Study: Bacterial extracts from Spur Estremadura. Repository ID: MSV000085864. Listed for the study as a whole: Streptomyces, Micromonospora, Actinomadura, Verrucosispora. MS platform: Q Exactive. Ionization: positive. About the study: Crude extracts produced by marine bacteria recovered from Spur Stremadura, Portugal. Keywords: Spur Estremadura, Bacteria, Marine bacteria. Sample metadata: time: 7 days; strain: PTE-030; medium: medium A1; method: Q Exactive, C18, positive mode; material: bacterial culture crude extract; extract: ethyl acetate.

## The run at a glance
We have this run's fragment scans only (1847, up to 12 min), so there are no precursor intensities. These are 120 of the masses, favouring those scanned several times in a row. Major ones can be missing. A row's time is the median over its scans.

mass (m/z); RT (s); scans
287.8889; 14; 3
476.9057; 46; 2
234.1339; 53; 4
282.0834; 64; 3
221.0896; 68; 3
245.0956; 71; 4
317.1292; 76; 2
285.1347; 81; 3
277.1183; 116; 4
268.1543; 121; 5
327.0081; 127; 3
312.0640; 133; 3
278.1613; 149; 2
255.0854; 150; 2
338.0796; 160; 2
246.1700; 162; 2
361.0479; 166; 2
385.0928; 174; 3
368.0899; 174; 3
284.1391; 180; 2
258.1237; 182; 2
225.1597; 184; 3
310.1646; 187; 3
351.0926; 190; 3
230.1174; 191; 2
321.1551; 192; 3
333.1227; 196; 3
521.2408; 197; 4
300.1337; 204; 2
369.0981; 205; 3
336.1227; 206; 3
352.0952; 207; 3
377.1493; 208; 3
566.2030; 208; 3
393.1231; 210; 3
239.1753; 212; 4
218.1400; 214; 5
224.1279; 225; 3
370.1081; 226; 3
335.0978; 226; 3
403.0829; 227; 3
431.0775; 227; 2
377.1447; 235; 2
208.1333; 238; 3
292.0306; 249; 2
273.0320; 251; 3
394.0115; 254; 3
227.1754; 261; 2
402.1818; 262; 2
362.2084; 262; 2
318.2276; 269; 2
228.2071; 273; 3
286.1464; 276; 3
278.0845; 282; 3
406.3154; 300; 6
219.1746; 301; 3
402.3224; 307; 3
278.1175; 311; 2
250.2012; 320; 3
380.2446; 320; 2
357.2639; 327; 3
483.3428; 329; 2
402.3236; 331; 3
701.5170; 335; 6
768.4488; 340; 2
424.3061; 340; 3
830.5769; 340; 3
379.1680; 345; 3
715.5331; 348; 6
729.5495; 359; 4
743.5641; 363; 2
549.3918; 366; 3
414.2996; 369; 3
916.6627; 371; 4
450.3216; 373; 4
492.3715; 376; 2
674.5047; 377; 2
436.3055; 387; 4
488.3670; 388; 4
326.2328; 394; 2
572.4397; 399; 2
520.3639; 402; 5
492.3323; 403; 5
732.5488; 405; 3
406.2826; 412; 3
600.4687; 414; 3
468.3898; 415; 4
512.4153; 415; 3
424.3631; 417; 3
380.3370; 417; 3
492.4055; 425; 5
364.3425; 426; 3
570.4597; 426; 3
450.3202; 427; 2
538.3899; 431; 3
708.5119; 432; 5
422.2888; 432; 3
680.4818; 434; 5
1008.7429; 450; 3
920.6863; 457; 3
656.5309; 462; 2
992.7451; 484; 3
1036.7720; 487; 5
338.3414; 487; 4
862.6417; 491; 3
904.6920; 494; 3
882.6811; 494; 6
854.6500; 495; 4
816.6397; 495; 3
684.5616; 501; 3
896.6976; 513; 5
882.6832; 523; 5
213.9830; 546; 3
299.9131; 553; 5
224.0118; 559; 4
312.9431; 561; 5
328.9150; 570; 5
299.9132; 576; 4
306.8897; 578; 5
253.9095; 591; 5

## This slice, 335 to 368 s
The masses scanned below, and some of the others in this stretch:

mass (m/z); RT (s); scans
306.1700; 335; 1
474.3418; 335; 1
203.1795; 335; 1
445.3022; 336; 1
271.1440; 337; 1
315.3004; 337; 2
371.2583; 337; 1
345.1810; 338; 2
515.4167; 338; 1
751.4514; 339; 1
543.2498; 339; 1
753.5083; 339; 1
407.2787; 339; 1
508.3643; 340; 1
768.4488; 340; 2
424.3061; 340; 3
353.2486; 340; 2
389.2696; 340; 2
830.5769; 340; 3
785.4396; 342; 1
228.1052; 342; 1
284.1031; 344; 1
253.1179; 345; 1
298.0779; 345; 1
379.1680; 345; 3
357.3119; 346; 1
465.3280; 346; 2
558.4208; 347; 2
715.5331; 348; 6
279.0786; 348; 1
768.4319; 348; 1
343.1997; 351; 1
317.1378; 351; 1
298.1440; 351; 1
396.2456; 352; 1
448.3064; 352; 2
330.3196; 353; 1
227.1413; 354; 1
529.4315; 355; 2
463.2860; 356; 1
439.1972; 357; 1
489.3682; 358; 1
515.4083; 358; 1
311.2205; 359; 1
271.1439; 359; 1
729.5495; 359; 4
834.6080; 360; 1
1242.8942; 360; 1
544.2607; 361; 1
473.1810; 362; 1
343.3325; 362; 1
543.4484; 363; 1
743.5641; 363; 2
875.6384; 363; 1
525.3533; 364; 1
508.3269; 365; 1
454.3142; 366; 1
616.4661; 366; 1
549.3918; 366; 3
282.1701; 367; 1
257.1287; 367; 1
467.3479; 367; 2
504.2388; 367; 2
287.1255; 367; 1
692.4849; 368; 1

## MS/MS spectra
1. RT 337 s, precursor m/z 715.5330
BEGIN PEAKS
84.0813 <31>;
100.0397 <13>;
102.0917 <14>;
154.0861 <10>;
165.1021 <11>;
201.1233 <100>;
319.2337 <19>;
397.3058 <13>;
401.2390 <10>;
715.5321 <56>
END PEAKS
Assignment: Tentatively CCCCCCCCCCCCC(=O)N(O)CCCCCNC(=O)CCC(=O)N(O)CCCCCNC(=O)CCC(=O)N(O)CCCCCN or a related isomer (C36H70N6O8, [M+H]+). (p = 0.52). Class: Fatty Acyls.
Chance of each structure for C36H70N6O8 [M+H]+:
- CCCCCCCCCCCCC(=O)N(O)CCCCCNC(=O)CCC(=O)N(O)CCCCCNC(=O)CCC(=O)N(O)CCCCCN, p=0.33
- CC(C)CCCCCCCCCC(=O)N(O)CCCCCNC(=O)CCC(=O)N(O)CCCCCNC(=O)CCC(=O)N(O)CCCCCN, p=0.29
- none of these, p=0.38
Peak assignments:
- 715.5321: C36H71N6O8+ precursor
- 401.2390: C18H33N4O6+
- 397.3058: C22H41N2O4+
- 319.2337: C14H31N4O4+
- 201.1233: C9H17N2O3+
- 165.1021: C9H13N2O+
- 154.0861: C8H12NO2+
- 102.0917: C5H12NO+
- 100.0397: C4H6NO2+
- 84.0813: C5H10N+

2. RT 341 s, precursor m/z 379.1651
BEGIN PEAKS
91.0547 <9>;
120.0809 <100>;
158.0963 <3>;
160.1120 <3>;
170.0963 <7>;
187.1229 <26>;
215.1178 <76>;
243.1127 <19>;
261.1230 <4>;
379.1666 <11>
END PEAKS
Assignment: Ion C22H23N2O4+, likely [M+H]+ of C22H22N2O4; structure open. (p = 0.71).
Peak assignments:
- 379.1666: C22H23N2O4+ precursor
- 243.1127: C14H15N2O2+ loss of C8H8O2
- 215.1178: C13H15N2O+ loss of C9H8O3
- 187.1229: C12H15N2+ loss of C10H8O4
- 170.0963: C12H12N+
- 120.0809: C8H10N+
- 91.0547: C7H7+

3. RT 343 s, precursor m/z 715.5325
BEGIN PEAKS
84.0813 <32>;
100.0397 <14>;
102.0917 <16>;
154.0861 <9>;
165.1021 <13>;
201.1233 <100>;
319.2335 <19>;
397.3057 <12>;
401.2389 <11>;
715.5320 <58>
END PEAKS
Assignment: Ion C36H71N6O8+, likely [M+H]+ of C36H70N6O8; structure open. (p = 0.98). Class: Fatty Acyls.
Chance of each structure for C36H70N6O8 [M+H]+:
- CC(C)CCCCCCCCCC(=O)N(O)CCCCCNC(=O)CCC(=O)N(O)CCCCCNC(=O)CCC(=O)N(O)CCCCCN, p=0.24
- CCCCCCCCCCCCC(=O)N(O)CCCCCNC(=O)CCC(=O)N(O)CCCCCNC(=O)CCC(=O)N(O)CCCCCN, p=0.14
- none of these, p=0.62
Peak assignments:
- 715.5320: C36H71N6O8+ precursor
- 401.2389: C18H33N4O6+
- 397.3057: C22H41N2O4+
- 319.2335: C14H31N4O4+
- 201.1233: C9H17N2O3+
- 165.1021: C9H13N2O+
- 154.0861: C8H12NO2+
- 102.0917: C5H12NO+
- 100.0397: C4H6NO2+
- 84.0813: C5H10N+

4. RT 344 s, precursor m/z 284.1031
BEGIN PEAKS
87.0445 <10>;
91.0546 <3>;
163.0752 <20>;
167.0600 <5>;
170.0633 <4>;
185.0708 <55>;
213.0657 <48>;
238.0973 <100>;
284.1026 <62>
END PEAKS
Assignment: Ion C15H14N3O3+, likely [M+H]+ of C15H13N3O3; structure open. (p = 0.99).
Chance of each structure for C15H13N3O3 [M+H]+:
- 2-(9H-pyrido[3,4-b]indole-3-carbonylamino)propanoic acid, CC(NC(=O)c1cc2c(cn1)[nH]c1ccccc12)C(=O)O, p=0.29
- CC(NC(=O)c1nccc2c1[nH]c1ccccc12)C(=O)O (in silico), p=0.15
- none of these, p=0.56
Peak assignments:
- 284.1026: C15H14N3O3+ precursor
- 238.0973: C14H12N3O+ loss of CH2O2
- 213.0657: C12H9N2O2+ loss of C3H5NO
- 185.0708: C11H9N2O+ loss of C4H5NO2
- 167.0600: C11H7N2+ loss of C4H7NO3
- 163.0752: C10H11O2+ loss of C5H3N3O
- 87.0445: C4H7O2+ loss of C11H7N3O

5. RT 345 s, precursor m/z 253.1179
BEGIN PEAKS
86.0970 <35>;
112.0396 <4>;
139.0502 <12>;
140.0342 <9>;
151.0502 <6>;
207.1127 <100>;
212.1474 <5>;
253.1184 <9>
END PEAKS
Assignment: Ion C12H17N2O4+, likely [M+H]+ of C12H16N2O4; structure open. (p = 0.99). Class: Carboxylic acids and derivatives.
Chance of each structure for C12H16N2O4 [M+H]+:
- CCC(C)C(NC(=O)c1ncccc1O)C(=O)O, p=0.16
- none of these, p=0.84
Peak assignments:
- 253.1184: C12H17N2O4+ precursor
- 207.1127: C11H15N2O2+ loss of CH2O2
- 151.0502: C7H7N2O2+ loss of C5H10O2
- 140.0342: C6H6NO3+ loss of C6H11NO
- 139.0502: C6H7N2O2+ loss of C6H10O2
- 86.0970: C5H12N+ loss of C7H5NO4

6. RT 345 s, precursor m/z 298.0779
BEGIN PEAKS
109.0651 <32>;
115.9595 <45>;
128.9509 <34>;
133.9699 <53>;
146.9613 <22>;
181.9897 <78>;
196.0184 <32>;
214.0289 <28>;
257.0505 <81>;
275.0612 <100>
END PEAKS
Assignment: No annotation.

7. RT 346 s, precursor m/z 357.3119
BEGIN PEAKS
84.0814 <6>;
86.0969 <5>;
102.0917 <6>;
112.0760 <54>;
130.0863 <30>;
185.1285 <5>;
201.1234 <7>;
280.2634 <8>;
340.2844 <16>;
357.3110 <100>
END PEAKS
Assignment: Ion C20H41N2O3+, likely [M+H]+ of C20H40N2O3; structure open. (p = 0.82).
Chance of each structure for C20H40N2O3 [M+H]+:
- Lys-C14:0, CCCCCCCCCCCCCC(=O)NC(CCCCN)C(=O)O, p=0.09
- N6-myristoyl lysine, CCCCCCCCCCCCCC(=O)NCCCCC(N)C(=O)O, p=0.06
- none of these, p=0.85
Peak assignments:
- 357.3110: C20H41N2O3+ precursor
- 340.2844: C20H38NO3+ loss of NH3
- 280.2634: C18H34NO+ loss of C2H7NO2
- 201.1234: C9H17N2O3+ loss of C11H24
- 185.1285: C9H17N2O2+ loss of C11H24O
- 130.0863: C6H12NO2+
- 112.0760: C6H10NO+
- 102.0917: C5H12NO+
- 86.0969: C5H12N+
- 84.0814: C5H10N+

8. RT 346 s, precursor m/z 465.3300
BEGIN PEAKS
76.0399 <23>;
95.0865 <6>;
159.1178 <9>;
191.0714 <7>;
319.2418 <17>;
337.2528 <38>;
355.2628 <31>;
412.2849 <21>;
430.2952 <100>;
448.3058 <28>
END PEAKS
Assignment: Formula candidates: C26H45N2O5+, score 0.51. Under C26H45N2O5+: assigned ions: 448.3058 C26H42NO5+, 430.2952 C26H40NO4+, 412.2849 C26H38NO3+, 355.2628 C24H35O2+, 337.2528 C24H33O+, 319.2418 C24H31+, 159.1178 C12H15+, 95.0865 C7H11+, 76.0399 C2H6NO2+.

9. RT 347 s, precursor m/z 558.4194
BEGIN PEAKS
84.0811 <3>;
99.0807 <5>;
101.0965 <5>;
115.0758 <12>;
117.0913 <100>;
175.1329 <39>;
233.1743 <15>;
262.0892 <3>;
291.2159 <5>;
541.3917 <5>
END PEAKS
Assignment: [M+NH4]+ of C27H56O10; best candidate, uncertain: PPG (9), CC(O)COC(C)COC(C)COC(C)COC(C)COC(C)COC(C)COC(C)COC(C)CO. (p = 0.67). Class: Organooxygen compounds.
Chance of each structure for C27H56O10 [M+NH4]+:
- PPG (9), CC(O)COC(C)COC(C)COC(C)COC(C)COC(C)COC(C)COC(C)COC(C)CO, p=0.67
- none of these, p=0.33
Peak assignments:
- 541.3917: C27H57O10+ loss of NH3
- 291.2159: C15H31O5+
- 233.1743: C12H25O4+
- 175.1329: C9H19O3+
- 117.0913: C6H13O2+
- 115.0758: C6H11O2+
- 101.0965: C6H13O+
- 99.0807: C6H11O+

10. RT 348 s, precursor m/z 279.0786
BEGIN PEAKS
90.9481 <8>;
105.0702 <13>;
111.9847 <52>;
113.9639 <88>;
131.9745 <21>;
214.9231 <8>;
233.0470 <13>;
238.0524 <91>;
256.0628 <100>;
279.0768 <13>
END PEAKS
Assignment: Reads as iron adduct ion (FeC12H19N2O2+). (p = 0.92)

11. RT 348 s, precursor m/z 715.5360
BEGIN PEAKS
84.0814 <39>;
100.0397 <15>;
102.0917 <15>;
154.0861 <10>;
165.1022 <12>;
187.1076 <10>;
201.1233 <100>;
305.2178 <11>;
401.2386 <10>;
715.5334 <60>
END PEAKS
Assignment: Ion C36H71N6O8+, likely [M+H]+ of C36H70N6O8; structure open. (p = 0.96). Class: Fatty Acyls.
Chance of each structure for C36H70N6O8 [M+H]+:
- CC(C)CCCCCCCCCC(=O)N(O)CCCCCNC(=O)CCC(=O)N(O)CCCCCNC(=O)CCC(=O)N(O)CCCCCN, p=0.24
- CCCCCCCCCCCCC(=O)N(O)CCCCCNC(=O)CCC(=O)N(O)CCCCCNC(=O)CCC(=O)N(O)CCCCCN, p=0.14
- none of these, p=0.62
Peak assignments:
- 715.5334: C36H71N6O8+ precursor
- 401.2386: C18H33N4O6+
- 305.2178: C13H29N4O4+
- 201.1233: C9H17N2O3+
- 187.1076: C8H15N2O3+
- 165.1022: C9H13N2O+
- 154.0861: C8H12NO2+
- 102.0917: C5H12NO+
- 100.0397: C4H6NO2+
- 84.0814: C5H10N+

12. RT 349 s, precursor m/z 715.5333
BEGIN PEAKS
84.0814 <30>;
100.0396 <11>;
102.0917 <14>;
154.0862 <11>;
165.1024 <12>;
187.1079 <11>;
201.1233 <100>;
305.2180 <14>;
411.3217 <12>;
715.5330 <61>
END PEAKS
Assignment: Ion C36H71N6O8+, likely [M+H]+ of C36H70N6O8; structure open. (p = 0.96). Class: Fatty Acyls.
Chance of each structure for C36H70N6O8 [M+H]+:
- CC(C)CCCCCCCCCC(=O)N(O)CCCCCNC(=O)CCC(=O)N(O)CCCCCNC(=O)CCC(=O)N(O)CCCCCN, p=0.24
- CCCCCCCCCCCCC(=O)N(O)CCCCCNC(=O)CCC(=O)N(O)CCCCCNC(=O)CCC(=O)N(O)CCCCCN, p=0.14
- none of these, p=0.62
Peak assignments:
- 715.5330: C36H71N6O8+ precursor
- 411.3217: C23H43N2O4+
- 305.2180: C13H29N4O4+
- 201.1233: C9H17N2O3+
- 187.1079: C8H15N2O3+
- 165.1024: C9H13N2O+
- 154.0862: C8H12NO2+
- 102.0917: C5H12NO+
- 100.0396: C4H6NO2+
- 84.0814: C5H10N+

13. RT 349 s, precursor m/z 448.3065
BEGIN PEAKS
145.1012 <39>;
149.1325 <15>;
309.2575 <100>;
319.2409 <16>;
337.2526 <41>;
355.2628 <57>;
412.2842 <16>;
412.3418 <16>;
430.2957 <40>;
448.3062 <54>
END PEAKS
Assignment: Ion formula C26H42NO5+; adduct and structure open. (p = 1.00). Class: Steroids and steroid derivatives.
Peak assignments:
- 448.3062: C26H42NO5+ precursor
- 430.2957: C26H40NO4+ loss of H2O
- 412.2842: C26H38NO3+ loss of 2 H2O
- 355.2628: C24H35O2+ loss of C2H7NO3
- 337.2526: C24H33O+
- 319.2409: C24H31+
- 309.2575: C23H33+ loss of C3H9NO5
- 149.1325: C11H17+
- 145.1012: C11H13+

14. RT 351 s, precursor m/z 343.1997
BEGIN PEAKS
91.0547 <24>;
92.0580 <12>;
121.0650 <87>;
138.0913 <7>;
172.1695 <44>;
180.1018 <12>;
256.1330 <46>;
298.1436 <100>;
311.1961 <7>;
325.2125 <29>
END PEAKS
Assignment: Small ions: 121.0650 C8H9O+, 91.0547 C7H7+. Commonly read as 91.0547 (benzyl or tropylium), though other structures fit. Formula candidates: C20H27N2O3+, score 0.11.

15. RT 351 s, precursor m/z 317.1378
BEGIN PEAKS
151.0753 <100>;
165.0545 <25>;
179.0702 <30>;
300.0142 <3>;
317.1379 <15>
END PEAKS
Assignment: Level 2: 1,2-bis(3,4-dimethoxyphenyl)ethanone | C18H20O5 | [M+H]+ | COc1ccc(CC(=O)c2ccc(OC)c(OC)c2)cc1OC. Belongs to Phenylpropanoids and polyketides / Stilbenes.
Peak assignments:
- 317.1379: C18H21O5+ precursor
- 179.0702: C10H11O3+ loss of C8H10O2
- 165.0545: C9H9O3+ (piece *C(=O)c1ccc(OC)c(OC)c1)
- 151.0753: C9H11O2+ (piece *Cc1ccc(OC)c(OC)c1)

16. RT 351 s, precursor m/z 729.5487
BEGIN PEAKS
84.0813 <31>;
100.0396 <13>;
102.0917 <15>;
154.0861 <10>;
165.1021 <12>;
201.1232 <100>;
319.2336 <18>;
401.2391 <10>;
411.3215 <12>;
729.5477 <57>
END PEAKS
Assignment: Ion C37H73N6O8+, likely [M+H]+ of C37H72N6O8; structure open. (p = 0.97). Class: Fatty Acyls.
Chance of each structure for C37H72N6O8 [M+H]+:
- CC(C)CCCCCCCCCCC(=O)N(O)CCCCCNC(=O)CCC(=O)N(O)CCCCCNC(=O)CCC(=O)N(O)CCCCCN, p=0.07
- CCCCCCCCCCCCCC(=O)N(O)CCCCCNC(=O)CCC(=O)N(O)CCCCCNC(=O)CCC(=O)N(O)CCCCCN, p=0.03
- none of these, p=0.90
Peak assignments:
- 729.5477: C37H73N6O8+ precursor
- 411.3215: C23H43N2O4+
- 401.2391: C18H33N4O6+
- 319.2336: C14H31N4O4+
- 201.1232: C9H17N2O3+
- 165.1021: C9H13N2O+
- 154.0861: C8H12NO2+
- 102.0917: C5H12NO+
- 100.0396: C4H6NO2+
- 84.0813: C5H10N+

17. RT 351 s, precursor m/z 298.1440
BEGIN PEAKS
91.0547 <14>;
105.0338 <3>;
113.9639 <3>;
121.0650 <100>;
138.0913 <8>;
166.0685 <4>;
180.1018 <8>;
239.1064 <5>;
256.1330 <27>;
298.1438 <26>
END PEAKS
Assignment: Ion formula C18H20NO3+; adduct and structure open. (p = 0.99).
Peak assignments:
- 298.1438: C18H20NO3+ precursor
- 256.1330: C16H18NO2+ loss of C2H2O
- 239.1064: C16H15O2+ loss of C2H5NO
- 180.1018: C10H14NO2+ loss of C8H6O
- 138.0913: C8H12NO+ loss of C10H8O2
- 121.0650: C8H9O+ loss of C10H11NO2
- 91.0547: C7H7+

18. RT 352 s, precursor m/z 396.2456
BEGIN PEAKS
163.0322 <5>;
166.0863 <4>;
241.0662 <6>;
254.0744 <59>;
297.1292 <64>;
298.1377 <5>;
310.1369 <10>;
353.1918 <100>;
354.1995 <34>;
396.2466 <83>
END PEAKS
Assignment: Ion formula probably C24H34N3S+. (p = 0.65).
Peak assignments:
- 396.2466: C24H34N3S+ precursor
- 354.1995: C21H28N3S+ loss of C3H6
- 353.1918: C21H27N3S+•
- 310.1369: C18H20N3S+ loss of C6H14
- 298.1377: C17H20N3S+ loss of C7H14
- 297.1292: C17H19N3S+•
- 254.0744: C14H12N3S+ loss of C10H22
- 163.0322: C8H7N2S+

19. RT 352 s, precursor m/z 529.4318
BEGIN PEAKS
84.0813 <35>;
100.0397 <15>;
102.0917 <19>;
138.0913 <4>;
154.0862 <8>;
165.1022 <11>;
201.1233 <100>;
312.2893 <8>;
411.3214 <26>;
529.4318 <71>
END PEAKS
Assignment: Small ions: 102.0917 C5H12NO+, 100.0397 C4H6NO2+, 84.0813 C5H10N+. Commonly read as 84.0813 (lysine or pipecolate immonium), though other structures fit. Formula candidates: C28H57N4O5+, score 0.28.

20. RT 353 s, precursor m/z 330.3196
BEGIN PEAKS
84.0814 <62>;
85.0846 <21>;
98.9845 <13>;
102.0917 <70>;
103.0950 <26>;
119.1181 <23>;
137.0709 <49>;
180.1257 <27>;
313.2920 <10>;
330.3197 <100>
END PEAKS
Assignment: Losses from the precursor: NH3 to 313.2920. Small ions: 119.1181 C5H15N2O+, 102.0917 C5H12NO+, 84.0814 C5H10N+. Commonly read as 84.0814 (lysine or pipecolate immonium), though other structures fit.

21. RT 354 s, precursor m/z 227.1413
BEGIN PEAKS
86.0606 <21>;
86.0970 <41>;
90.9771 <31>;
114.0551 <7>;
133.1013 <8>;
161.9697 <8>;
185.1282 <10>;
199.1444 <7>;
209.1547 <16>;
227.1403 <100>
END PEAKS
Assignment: Small ions: 133.1013 C10H13+, 86.0970 C5H12N+, 86.0606 C4H8NO+. Commonly read as 86.0970 (leucine or isoleucine immonium), though other structures fit.

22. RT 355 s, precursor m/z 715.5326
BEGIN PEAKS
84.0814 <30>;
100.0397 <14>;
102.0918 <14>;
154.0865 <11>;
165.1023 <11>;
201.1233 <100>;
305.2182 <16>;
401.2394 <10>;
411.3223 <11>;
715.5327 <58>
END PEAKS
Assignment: Ion C36H71N6O8+, likely [M+H]+ of C36H70N6O8; structure open. (p = 0.95). Class: Fatty Acyls.
Chance of each structure for C36H70N6O8 [M+H]+:
- CC(C)CCCCCCCCCC(=O)N(O)CCCCCNC(=O)CCC(=O)N(O)CCCCCNC(=O)CCC(=O)N(O)CCCCCN, p=0.24
- CCCCCCCCCCCCC(=O)N(O)CCCCCNC(=O)CCC(=O)N(O)CCCCCNC(=O)CCC(=O)N(O)CCCCCN, p=0.14
- none of these, p=0.62
Peak assignments:
- 715.5327: C36H71N6O8+ precursor
- 411.3223: C23H43N2O4+
- 401.2394: C18H33N4O6+
- 305.2182: C13H29N4O4+
- 201.1233: C9H17N2O3+
- 165.1023: C9H13N2O+
- 154.0865: C8H12NO2+
- 102.0918: C5H12NO+
- 100.0397: C4H6NO2+
- 84.0814: C5H10N+

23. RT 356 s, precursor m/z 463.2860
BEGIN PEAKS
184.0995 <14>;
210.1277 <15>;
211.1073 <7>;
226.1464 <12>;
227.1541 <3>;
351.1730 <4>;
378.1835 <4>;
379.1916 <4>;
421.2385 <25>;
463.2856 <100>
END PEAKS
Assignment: Ion formula probably C31H35N4+. (p = 0.65).
Peak assignments:
- 463.2856: C31H35N4+ precursor
- 421.2385: C28H29N4+ loss of C3H6
- 379.1916: C25H23N4+ loss of C6H12
- 378.1835: C25H22N4+•
- 351.1730: C24H21N3+•
- 227.1541: C15H19N2+
- 226.1464: C15H18N2+•
- 210.1277: C15H16N+
- 184.0995: C12H12N2+•

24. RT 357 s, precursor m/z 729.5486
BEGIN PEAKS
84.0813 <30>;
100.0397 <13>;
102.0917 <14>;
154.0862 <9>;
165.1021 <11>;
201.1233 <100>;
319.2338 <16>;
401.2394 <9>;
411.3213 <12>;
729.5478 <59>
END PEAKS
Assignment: Ion C37H73N6O8+, likely [M+H]+ of C37H72N6O8; structure open. (p = 0.97). Class: Fatty Acyls.
Chance of each structure for C37H72N6O8 [M+H]+:
- CC(C)CCCCCCCCCCC(=O)N(O)CCCCCNC(=O)CCC(=O)N(O)CCCCCNC(=O)CCC(=O)N(O)CCCCCN, p=0.07
- CCCCCCCCCCCCCC(=O)N(O)CCCCCNC(=O)CCC(=O)N(O)CCCCCNC(=O)CCC(=O)N(O)CCCCCN, p=0.03
- none of these, p=0.90
Peak assignments:
- 729.5478: C37H73N6O8+ precursor
- 411.3213: C23H43N2O4+
- 401.2394: C18H33N4O6+
- 319.2338: C14H31N4O4+
- 201.1233: C9H17N2O3+
- 165.1021: C9H13N2O+
- 154.0862: C8H12NO2+
- 102.0917: C5H12NO+
- 100.0397: C4H6NO2+
- 84.0813: C5H10N+

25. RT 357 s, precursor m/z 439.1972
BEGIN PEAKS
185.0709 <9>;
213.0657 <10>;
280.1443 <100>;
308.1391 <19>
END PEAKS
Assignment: Ion C23H27N4O5+, likely [M+H]+ of C23H26N4O5; structure open. (p = 0.91). Class: Carboxylic acids and derivatives.
Peak assignments:
- 308.1391: C18H18N3O2+ loss of C5H9NO3
- 280.1443: C17H18N3O+ loss of C6H9NO4
- 213.0657: C12H9N2O2+
- 185.0709: C11H9N2O+

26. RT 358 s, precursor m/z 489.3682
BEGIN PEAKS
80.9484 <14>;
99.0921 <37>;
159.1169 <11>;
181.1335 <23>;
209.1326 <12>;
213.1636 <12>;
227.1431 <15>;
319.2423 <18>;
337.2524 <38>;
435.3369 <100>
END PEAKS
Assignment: Losses from the precursor: 3 H2O to 435.3369. Small ions: 159.1169 C12H15+, 99.0921 C5H11N2+. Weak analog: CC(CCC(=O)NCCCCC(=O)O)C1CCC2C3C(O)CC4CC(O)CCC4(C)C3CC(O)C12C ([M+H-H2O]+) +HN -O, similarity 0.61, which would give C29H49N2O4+.

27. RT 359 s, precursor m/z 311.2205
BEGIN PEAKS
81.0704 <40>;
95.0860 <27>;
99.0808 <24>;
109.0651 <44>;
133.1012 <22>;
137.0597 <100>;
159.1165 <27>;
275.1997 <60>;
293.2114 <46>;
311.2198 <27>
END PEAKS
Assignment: Ion formula probably C18H31O4+. (p = 0.80).
Peak assignments:
- 311.2198: C18H31O4+ precursor
- 293.2114: C18H29O3+ loss of H2O
- 275.1997: C18H27O2+ loss of 2 H2O
- 159.1165: C12H15+
- 137.0597: C8H9O2+ loss of C10H22O2
- 133.1012: C10H13+ loss of C8H18O4
- 109.0651: C7H9O+
- 99.0808: C6H11O+
- 95.0860: C7H11+
- 81.0704: C6H9+

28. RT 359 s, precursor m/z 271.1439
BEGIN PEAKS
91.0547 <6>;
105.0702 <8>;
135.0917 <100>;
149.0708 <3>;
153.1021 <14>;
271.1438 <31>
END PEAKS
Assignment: Ion C16H19N2O2+, likely [M+H]+ of C16H18N2O2; structure open. (p = 0.87).
Chance of each structure for C16H18N2O2 [M+H]+:
- (3,5,6-trimethylpyrazin-2-yl)methyl 2-phenylacetate, Cc1nc(C)c(COC(=O)Cc2ccccc2)nc1C, p=0.12
- none of these, p=0.88
Peak assignments:
- 271.1438: C16H19N2O2+ precursor
- 153.1021: C8H13N2O+ loss of C8H6O
- 135.0917: C8H11N2+ loss of C8H8O2
- 105.0702: C8H9+ loss of C8H10N2O2
- 91.0547: C7H7+ loss of C9H12N2O2

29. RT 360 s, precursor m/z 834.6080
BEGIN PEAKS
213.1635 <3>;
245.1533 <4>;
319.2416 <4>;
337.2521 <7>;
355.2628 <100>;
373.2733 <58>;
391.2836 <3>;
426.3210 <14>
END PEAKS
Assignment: Ion formula C48H84NO10+; adduct and structure open. (p = 0.95).
Peak assignments:
- 426.3210: C24H44NO5+
- 373.2733: C24H37O3+
- 355.2628: C24H35O2+
- 337.2521: C24H33O+
- 319.2416: C24H31+

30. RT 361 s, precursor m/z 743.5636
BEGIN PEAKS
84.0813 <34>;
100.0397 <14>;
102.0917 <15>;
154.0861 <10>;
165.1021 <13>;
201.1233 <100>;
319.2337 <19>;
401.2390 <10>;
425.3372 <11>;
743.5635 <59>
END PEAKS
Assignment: Ion C38H75N6O8+, likely [M+H]+ of C38H74N6O8; structure open. (p = 0.96). Class: Fatty Acyls.
Peak assignments:
- 743.5635: C38H75N6O8+ precursor
- 425.3372: C24H45N2O4+
- 401.2390: C18H33N4O6+
- 319.2337: C14H31N4O4+
- 201.1233: C9H17N2O3+
- 165.1021: C9H13N2O+
- 154.0861: C8H12NO2+
- 102.0917: C5H12NO+
- 100.0397: C4H6NO2+
- 84.0813: C5H10N+

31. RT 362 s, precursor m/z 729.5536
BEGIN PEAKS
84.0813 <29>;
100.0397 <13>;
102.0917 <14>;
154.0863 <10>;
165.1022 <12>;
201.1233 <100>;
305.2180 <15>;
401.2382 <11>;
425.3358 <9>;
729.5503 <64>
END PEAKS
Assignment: Ion C37H73N6O8+, likely [M+H]+ of C37H72N6O8; structure open. (p = 0.95). Class: Fatty Acyls.
Chance of each structure for C37H72N6O8 [M+H]+:
- CC(C)CCCCCCCCCCC(=O)N(O)CCCCCNC(=O)CCC(=O)N(O)CCCCCNC(=O)CCC(=O)N(O)CCCCCN, p=0.07
- CCCCCCCCCCCCCC(=O)N(O)CCCCCNC(=O)CCC(=O)N(O)CCCCCNC(=O)CCC(=O)N(O)CCCCCN, p=0.03
- none of these, p=0.90
Peak assignments:
- 729.5503: C37H73N6O8+ precursor
- 401.2382: C18H33N4O6+
- 305.2180: C13H29N4O4+
- 201.1233: C9H17N2O3+
- 165.1022: C9H13N2O+
- 154.0863: C8H12NO2+
- 102.0917: C5H12NO+
- 100.0397: C4H6NO2+
- 84.0813: C5H10N+

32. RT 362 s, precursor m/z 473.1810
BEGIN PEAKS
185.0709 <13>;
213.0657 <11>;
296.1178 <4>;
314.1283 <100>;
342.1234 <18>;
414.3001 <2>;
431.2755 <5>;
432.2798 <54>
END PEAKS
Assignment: Ion C26H25N4O5+, likely [M+H]+ of C26H24N4O5; structure open. (p = 0.91). Class: Carboxylic acids and derivatives.
Chance of each structure for C26H24N4O5 [M+H]+:
- O=C(NC(Cc1ccccc1)C(=O)N1CC(O)CC1C(=O)O)c1cc2c(cn1)[nH]c1ccccc12 (in silico), p=0.11
- none of these, p=0.89
Peak assignments:
- 342.1234: C21H16N3O2+ loss of C5H9NO3
- 314.1283: C20H16N3O+ loss of C6H9NO4
- 213.0657: C12H9N2O2+
- 185.0709: C11H9N2O+

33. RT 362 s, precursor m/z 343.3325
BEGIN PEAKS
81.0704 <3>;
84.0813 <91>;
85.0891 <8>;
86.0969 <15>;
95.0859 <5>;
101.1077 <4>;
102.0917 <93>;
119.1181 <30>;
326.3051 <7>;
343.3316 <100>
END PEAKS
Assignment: Ion C20H43N2O2+, likely [M+H]+ of C20H42N2O2; structure open. (p = 0.85).
Peak assignments:
- 343.3316: C20H43N2O2+ precursor
- 326.3051: C20H40NO2+ loss of NH3
- 119.1181: C5H15N2O+
- 102.0917: C5H12NO+
- 101.1077: C5H13N2+
- 95.0859: C7H11+
- 86.0969: C5H12N+
- 84.0813: C5H10N+

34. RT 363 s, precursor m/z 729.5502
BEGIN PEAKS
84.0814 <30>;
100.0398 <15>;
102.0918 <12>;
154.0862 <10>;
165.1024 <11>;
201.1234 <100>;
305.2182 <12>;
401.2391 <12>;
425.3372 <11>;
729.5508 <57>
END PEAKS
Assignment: Ion C37H73N6O8+, likely [M+H]+ of C37H72N6O8; structure open. (p = 0.95). Class: Fatty Acyls.
Chance of each structure for C37H72N6O8 [M+H]+:
- CC(C)CCCCCCCCCCC(=O)N(O)CCCCCNC(=O)CCC(=O)N(O)CCCCCNC(=O)CCC(=O)N(O)CCCCCN, p=0.07
- CCCCCCCCCCCCCC(=O)N(O)CCCCCNC(=O)CCC(=O)N(O)CCCCCNC(=O)CCC(=O)N(O)CCCCCN, p=0.03
- none of these, p=0.90
Peak assignments:
- 729.5508: C37H73N6O8+ precursor
- 425.3372: C24H45N2O4+
- 401.2391: C18H33N4O6+
- 305.2182: C13H29N4O4+
- 201.1234: C9H17N2O3+
- 165.1024: C9H13N2O+
- 154.0862: C8H12NO2+
- 102.0918: C5H12NO+
- 100.0398: C4H6NO2+
- 84.0814: C5H10N+

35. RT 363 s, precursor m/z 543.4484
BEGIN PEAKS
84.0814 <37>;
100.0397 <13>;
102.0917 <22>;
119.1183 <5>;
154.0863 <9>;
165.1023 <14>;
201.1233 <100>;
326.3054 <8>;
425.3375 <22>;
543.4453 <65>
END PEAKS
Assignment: Ion C29H59N4O5+, likely [M+H]+ of C29H58N4O5; structure open. (p = 0.97). Class: Fatty Acyls.
Chance of each structure for C29H58N4O5 [M+H]+:
- CC(C)CCCCCCCCCCCC(=O)N(O)CCCCCNC(=O)CCC(=O)N(O)CCCCCN (in silico), p=0.16
- CCCCCCCCCCCCCCC(=O)N(O)CCCCCNC(=O)CCC(=O)N(O)CCCCCN (in silico), p=0.03
- none of these, p=0.81
Peak assignments:
- 543.4453: C29H59N4O5+ precursor
- 425.3375: C24H45N2O4+ loss of C5H14N2O
- 326.3054: C20H40NO2+
- 201.1233: C9H17N2O3+
- 165.1023: C9H13N2O+
- 154.0863: C8H12NO2+
- 119.1183: C5H15N2O+
- 102.0917: C5H12NO+
- 100.0397: C4H6NO2+
- 84.0814: C5H10N+

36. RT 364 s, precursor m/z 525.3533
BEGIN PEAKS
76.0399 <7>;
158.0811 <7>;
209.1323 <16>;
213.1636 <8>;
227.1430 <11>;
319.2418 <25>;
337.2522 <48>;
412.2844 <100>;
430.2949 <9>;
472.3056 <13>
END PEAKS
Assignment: Ion C28H49N2O7+, likely [M+NH4]+ of C28H45NO7; structure open. (p = 0.94). Class: Steroids and steroid derivatives.
Peak assignments:
- 472.3056: C28H42NO5+ loss of 2 H2O + NH3
- 430.2949: C26H40NO4+
- 412.2844: C26H38NO3+
- 227.1430: C16H19O+
- 213.1636: C16H21+
- 209.1323: C16H17+
- 158.0811: C7H12NO3+
- 76.0399: C2H6NO2+

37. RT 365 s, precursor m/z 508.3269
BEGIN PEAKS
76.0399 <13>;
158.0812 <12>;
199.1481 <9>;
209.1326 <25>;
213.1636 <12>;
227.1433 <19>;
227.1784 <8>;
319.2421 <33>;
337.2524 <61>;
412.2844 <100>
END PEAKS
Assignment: Appears at about the same time as scan 36, and together they fit one molecule, C28H45NO7, as [M+NH4]+ there and [M+H]+ here. So this ion is probably C28H46NO7+.
Peak assignments:
- 412.2844: C26H38NO3+
- 227.1784: C17H23+
- 227.1433: C16H19O+
- 213.1636: C16H21+
- 209.1326: C16H17+
- 199.1481: C15H19+
- 158.0812: C7H12NO3+
- 76.0399: C2H6NO2+

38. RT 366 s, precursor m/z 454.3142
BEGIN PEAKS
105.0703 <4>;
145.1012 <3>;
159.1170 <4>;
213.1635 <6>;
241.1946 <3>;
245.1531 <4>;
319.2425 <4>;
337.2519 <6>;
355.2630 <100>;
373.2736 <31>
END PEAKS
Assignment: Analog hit: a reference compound | CC(CCC(=O)O)C1CCC2C3C(O)CC4CC(NCC(=O)O)CCC4(C)C3CC(O)C12C | [M+H]+ | delta -12.0000 | -C. (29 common, 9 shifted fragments) Likely C25H43NO6, observed as [M+H]+. The formula is firmer than the structure.
Peak assignments:
- 373.2736: C24H37O3+
- 355.2630: C24H35O2+
- 337.2519: C24H33O+
- 319.2425: C24H31+
- 245.1531: C16H21O2+
- 241.1946: C18H25+
- 213.1635: C16H21+
- 159.1170: C12H15+
- 145.1012: C11H13+
- 105.0703: C8H9+

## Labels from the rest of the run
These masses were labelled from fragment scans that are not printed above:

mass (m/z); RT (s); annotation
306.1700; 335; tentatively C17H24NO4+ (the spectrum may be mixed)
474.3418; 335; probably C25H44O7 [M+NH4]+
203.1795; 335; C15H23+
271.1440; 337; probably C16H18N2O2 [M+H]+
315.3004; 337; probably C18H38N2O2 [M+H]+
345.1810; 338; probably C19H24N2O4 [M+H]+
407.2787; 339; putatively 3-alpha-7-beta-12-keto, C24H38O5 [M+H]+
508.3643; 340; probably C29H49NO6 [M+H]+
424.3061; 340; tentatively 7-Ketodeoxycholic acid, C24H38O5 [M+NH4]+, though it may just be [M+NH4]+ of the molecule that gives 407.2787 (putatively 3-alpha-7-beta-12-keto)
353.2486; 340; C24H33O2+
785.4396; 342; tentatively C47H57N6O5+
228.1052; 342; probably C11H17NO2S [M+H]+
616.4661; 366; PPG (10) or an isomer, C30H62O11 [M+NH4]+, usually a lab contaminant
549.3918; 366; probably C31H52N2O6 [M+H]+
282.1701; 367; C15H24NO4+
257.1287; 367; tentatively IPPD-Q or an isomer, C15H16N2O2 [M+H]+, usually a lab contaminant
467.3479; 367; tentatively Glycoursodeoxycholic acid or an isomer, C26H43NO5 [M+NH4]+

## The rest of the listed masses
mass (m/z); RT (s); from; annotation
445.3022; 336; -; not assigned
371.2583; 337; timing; probably [M+H-2H2O]+ of the molecule that gives 407.2787 (putatively 3-alpha-7-beta-12-keto)
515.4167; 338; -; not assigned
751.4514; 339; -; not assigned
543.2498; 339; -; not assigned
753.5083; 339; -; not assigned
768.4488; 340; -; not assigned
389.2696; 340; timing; probably [M+H-H2O]+ of the molecule that gives 407.2787 (putatively 3-alpha-7-beta-12-keto)
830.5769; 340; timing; probably [2M+NH4]+ of the molecule that gives 407.2787 (putatively 3-alpha-7-beta-12-keto)
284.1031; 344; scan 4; probably C15H13N3O3 [M+H]+
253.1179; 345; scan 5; probably C12H16N2O4 [M+H]+
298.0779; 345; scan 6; not assigned
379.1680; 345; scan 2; probably C22H22N2O4 [M+H]+
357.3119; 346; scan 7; probably C20H40N2O3 [M+H]+
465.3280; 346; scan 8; not assigned
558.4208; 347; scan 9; tentatively PPG (9), C27H56O10 [M+NH4]+, usually a lab contaminant
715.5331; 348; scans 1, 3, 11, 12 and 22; tentatively CCCCCCCCCCCCC(=O)N(O)CCCCCNC(=O)CCC(=O)N(O)CCCCCNC(=O)CCC(=O)N(O)CCCCCN or an isomer, C36H70N6O8 [M+H]+
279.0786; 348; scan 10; probably an iron adduct ion
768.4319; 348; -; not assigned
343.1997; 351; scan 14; not assigned
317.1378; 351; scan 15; putatively 1,2-bis(3,4-dimethoxyphenyl)ethanone, C18H20O5 [M+H]+
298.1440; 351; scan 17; C18H20NO3+
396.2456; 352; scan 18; tentatively C24H34N3S+
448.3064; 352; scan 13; C26H42NO5+
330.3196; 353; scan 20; not assigned
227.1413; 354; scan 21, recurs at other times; not assigned (perhaps background, or a peak's tail)
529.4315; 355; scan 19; not assigned
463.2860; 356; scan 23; tentatively C31H35N4+
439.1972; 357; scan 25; probably C23H26N4O5 [M+H]+
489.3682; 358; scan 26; not assigned
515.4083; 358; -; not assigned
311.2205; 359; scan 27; tentatively C18H31O4+
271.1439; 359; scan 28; probably C16H18N2O2 [M+H]+
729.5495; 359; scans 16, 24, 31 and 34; probably C37H72N6O8 [M+H]+
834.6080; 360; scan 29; C48H84NO10+
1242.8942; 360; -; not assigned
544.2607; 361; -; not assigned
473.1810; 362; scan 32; probably C26H24N4O5 [M+H]+
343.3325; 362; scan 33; probably C20H42N2O2 [M+H]+
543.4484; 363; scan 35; probably C29H58N4O5 [M+H]+
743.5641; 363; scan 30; probably C38H74N6O8 [M+H]+
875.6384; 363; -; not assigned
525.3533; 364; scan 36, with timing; probably [M+NH4]+ of the molecule that gives 508.3269 (C28H45NO7)
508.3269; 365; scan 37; probably C28H45NO7 [M+H]+
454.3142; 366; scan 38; probably C25H43NO6 [M+H]+
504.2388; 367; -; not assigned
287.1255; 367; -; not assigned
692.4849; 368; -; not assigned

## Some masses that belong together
- At 339 s, 4 masses probably come from one molecule, putatively 3-alpha-7-beta-12-keto (C24H38O5): 407.2787 [M+H]+, 389.2696 [M+H-H2O]+, 371.2583 [M+H-2H2O]+ and 830.5769 [2M+NH4]+.
- At 365 s, 2 masses probably come from one molecule, C28H45NO7: 508.3269 [M+H]+ and 525.3533 [M+NH4]+.